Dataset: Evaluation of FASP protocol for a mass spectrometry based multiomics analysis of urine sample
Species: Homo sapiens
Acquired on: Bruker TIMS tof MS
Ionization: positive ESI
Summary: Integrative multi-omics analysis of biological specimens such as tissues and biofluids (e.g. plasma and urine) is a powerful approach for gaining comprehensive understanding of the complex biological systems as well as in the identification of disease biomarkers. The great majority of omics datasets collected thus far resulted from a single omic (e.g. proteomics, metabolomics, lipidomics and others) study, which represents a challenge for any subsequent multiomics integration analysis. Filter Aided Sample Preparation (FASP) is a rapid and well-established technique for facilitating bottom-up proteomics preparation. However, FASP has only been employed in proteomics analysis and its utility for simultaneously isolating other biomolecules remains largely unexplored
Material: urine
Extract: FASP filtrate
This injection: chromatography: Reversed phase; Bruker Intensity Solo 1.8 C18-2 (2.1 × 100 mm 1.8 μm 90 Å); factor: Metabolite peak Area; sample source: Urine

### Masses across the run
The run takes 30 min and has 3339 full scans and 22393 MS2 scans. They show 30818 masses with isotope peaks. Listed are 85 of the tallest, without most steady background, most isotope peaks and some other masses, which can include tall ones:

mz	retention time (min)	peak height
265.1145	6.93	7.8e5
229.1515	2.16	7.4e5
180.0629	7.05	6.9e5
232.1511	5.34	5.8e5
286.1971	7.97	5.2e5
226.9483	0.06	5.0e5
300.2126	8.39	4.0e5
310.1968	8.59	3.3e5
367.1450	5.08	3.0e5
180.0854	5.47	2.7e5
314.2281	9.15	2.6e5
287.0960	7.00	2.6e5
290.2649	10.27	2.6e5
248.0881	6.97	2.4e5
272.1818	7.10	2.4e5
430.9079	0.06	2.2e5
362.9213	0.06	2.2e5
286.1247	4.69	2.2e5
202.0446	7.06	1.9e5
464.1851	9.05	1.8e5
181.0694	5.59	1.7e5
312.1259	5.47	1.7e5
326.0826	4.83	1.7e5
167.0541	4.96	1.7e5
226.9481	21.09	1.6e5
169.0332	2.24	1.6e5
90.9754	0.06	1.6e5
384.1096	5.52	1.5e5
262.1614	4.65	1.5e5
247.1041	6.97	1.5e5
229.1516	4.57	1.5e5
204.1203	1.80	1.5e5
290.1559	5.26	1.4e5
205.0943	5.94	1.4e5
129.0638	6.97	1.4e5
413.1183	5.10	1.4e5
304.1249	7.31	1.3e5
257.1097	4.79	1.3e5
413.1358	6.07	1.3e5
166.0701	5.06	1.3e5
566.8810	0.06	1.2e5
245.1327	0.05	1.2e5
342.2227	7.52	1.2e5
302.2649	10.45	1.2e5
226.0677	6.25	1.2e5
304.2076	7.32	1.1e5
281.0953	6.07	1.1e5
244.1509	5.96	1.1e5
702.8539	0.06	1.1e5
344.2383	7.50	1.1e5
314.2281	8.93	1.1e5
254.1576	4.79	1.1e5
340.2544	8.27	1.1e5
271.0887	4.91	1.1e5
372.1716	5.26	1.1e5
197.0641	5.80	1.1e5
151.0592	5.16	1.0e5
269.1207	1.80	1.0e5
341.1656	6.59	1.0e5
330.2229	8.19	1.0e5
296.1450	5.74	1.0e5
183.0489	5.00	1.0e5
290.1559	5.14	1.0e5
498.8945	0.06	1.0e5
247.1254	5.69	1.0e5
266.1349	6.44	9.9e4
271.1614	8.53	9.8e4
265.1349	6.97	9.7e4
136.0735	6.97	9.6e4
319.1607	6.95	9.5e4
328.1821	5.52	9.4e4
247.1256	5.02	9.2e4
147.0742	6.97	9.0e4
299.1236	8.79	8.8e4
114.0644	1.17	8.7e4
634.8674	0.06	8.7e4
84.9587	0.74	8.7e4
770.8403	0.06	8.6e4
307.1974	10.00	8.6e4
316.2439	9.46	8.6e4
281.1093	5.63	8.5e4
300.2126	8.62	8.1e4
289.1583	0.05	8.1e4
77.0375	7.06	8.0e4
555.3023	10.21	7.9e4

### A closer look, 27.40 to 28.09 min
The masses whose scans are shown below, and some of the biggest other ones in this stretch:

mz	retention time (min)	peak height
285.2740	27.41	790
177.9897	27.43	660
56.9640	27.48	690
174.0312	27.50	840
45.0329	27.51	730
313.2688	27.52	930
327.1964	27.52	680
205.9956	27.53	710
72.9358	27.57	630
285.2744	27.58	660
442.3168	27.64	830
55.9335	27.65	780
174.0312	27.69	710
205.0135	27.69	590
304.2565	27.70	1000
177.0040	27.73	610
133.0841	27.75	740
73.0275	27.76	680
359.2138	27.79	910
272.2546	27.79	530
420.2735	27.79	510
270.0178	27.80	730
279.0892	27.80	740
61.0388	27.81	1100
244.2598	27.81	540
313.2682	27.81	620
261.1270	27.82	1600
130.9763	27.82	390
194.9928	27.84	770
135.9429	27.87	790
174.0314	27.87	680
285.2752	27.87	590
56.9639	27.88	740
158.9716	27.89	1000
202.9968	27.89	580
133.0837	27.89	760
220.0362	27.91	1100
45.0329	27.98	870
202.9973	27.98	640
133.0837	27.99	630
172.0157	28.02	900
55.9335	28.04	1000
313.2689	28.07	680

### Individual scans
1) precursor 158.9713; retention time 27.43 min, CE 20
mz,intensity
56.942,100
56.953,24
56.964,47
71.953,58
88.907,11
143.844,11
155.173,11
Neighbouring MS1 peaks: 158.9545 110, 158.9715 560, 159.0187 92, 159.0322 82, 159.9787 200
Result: Reads as inorganic or metal-containing ion.

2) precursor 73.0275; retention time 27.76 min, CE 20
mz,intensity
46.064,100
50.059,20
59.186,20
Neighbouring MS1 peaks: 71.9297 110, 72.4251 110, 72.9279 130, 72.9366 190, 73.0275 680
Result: Tentative composition C3H5O2+. Possibly formed in the source. Some main peaks are unassigned, so the spectrum may be mixed.

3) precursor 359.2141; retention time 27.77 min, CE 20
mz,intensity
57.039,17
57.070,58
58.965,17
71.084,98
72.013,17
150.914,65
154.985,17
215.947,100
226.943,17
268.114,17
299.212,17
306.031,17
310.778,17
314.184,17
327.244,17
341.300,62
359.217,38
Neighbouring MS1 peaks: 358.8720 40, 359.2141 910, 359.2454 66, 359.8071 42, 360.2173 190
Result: Tentative composition C20H32NaO4+. A better scan would help confirm this. Some main peaks are unassigned, so the spectrum may be mixed.

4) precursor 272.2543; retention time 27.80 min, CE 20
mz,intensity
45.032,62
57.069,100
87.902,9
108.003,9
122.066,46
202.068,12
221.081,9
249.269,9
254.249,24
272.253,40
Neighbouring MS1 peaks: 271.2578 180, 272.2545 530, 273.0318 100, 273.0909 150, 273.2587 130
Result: Small ions: 57.069 C4H9+, 45.032 C2H5O+.

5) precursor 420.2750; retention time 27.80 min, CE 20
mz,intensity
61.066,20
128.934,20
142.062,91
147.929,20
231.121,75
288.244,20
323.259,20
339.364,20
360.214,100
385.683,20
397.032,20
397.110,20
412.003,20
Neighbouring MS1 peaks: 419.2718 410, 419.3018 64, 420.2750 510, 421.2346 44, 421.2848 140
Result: Not annotated.

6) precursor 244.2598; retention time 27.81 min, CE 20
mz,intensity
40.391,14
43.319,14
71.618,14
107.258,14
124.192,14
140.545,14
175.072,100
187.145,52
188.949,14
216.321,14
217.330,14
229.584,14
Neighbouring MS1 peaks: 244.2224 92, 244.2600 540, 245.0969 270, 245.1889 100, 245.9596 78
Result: Tentative composition C15H34NO+. A better scan would help confirm this. Some main peaks are unassigned, so the spectrum may be mixed.

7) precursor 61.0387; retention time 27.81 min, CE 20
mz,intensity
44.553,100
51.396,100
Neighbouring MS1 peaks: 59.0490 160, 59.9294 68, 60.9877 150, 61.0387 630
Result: Composition CH5N2O+; not identified further. A better scan would help confirm this. Some main peaks are unassigned, so the spectrum may be mixed.

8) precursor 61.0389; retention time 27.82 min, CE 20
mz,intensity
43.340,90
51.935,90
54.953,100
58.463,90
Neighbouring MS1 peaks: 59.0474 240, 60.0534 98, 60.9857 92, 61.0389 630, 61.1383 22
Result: Composition CH5N2O+; not identified further. A better scan would help confirm this. Some main peaks are unassigned, so the spectrum may be mixed.

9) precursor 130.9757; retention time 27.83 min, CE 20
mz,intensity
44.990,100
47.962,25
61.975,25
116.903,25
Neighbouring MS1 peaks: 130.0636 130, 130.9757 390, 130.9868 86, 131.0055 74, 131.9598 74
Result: Reads as inorganic or metal-containing ion.

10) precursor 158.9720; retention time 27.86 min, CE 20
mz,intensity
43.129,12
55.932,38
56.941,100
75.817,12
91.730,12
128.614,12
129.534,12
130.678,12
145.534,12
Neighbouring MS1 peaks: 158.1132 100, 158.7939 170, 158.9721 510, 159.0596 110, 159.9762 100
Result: Likely iron adduct ion: FeC4H7O3+. A better scan would help confirm this.

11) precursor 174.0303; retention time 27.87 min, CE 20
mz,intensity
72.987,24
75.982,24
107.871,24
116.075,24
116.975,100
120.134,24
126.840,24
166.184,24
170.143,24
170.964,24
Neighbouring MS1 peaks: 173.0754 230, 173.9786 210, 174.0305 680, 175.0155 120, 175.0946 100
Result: Reads as inorganic or metal-containing ion.

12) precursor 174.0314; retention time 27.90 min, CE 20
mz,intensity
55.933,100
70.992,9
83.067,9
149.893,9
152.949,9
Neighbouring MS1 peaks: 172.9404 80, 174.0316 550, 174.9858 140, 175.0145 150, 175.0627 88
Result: Reads as inorganic or metal-containing ion.

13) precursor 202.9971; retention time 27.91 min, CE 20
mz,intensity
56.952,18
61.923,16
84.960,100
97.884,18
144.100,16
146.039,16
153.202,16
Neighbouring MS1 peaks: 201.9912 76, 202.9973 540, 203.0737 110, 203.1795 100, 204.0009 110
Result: Reads as inorganic or metal-containing ion.

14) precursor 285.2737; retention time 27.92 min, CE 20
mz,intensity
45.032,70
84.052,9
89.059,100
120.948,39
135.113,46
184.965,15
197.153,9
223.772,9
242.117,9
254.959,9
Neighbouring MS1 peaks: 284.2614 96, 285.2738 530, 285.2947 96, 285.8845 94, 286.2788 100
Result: Tentative composition C18H37O2+. A better scan would help confirm this. The spectrum may be mixed.
Structure candidates for C18H36O2 [M+H]+, most likely first:
- stearic acid, CCCCCCCCCCCCCCCCCC(=O)O, p=0.19
- not listed, p=0.81
Annotated peaks:
- 45.032 = C2H5O+

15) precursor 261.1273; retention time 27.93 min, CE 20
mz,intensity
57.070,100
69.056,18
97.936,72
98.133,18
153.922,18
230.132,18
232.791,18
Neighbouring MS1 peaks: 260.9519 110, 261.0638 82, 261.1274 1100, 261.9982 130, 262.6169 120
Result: Tentative composition C10H22NaO6+. Another ion of the same compound would help confirm this.

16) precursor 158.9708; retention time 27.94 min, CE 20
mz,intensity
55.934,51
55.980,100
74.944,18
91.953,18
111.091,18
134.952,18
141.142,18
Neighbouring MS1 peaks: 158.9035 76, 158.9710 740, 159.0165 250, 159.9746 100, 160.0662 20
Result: Reads as inorganic or metal-containing ion.

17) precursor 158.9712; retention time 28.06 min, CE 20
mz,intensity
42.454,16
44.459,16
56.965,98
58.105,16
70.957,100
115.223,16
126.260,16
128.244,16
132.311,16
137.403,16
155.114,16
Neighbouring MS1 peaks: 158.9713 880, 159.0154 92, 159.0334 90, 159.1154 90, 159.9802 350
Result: Reads as inorganic or metal-containing ion. A better scan would help confirm this.

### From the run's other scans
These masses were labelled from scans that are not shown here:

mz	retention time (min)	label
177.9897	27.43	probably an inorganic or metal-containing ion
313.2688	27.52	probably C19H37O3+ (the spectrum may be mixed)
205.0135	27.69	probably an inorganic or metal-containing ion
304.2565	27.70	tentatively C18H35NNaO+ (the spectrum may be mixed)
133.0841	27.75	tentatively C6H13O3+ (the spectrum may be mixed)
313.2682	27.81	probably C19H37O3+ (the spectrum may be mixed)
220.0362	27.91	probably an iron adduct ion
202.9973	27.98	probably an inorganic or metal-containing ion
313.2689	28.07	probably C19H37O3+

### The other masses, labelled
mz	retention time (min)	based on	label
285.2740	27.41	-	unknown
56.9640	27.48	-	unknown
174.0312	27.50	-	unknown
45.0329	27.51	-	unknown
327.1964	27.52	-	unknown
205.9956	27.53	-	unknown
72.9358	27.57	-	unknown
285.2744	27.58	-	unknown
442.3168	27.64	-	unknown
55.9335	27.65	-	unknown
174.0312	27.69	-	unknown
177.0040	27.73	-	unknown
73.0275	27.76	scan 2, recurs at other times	tentatively C3H5O2+ (the spectrum may be mixed) (perhaps background, or a peak's tail)
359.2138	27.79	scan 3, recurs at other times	tentatively C20H32NaO4+ (the spectrum may be mixed) (perhaps background, or a peak's tail)
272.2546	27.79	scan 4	unknown
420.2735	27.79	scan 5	unknown
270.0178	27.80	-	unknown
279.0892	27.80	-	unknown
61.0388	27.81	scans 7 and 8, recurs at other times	probably CH5N2O+ (the spectrum may be mixed) (perhaps background, or a peak's tail)
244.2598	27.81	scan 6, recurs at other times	tentatively C15H34NO+ (the spectrum may be mixed) (perhaps background, or a peak's tail)
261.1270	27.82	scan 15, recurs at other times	tentatively C10H22NaO6+ (perhaps background, or a peak's tail)
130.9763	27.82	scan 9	probably an inorganic or metal-containing ion
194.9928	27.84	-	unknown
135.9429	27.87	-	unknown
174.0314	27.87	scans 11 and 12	probably an inorganic or metal-containing ion
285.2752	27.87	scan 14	tentatively C18H37O2+ (the spectrum may be mixed)
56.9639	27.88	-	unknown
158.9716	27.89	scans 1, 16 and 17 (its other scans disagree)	probably an inorganic or metal-containing ion
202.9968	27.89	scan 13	probably an inorganic or metal-containing ion
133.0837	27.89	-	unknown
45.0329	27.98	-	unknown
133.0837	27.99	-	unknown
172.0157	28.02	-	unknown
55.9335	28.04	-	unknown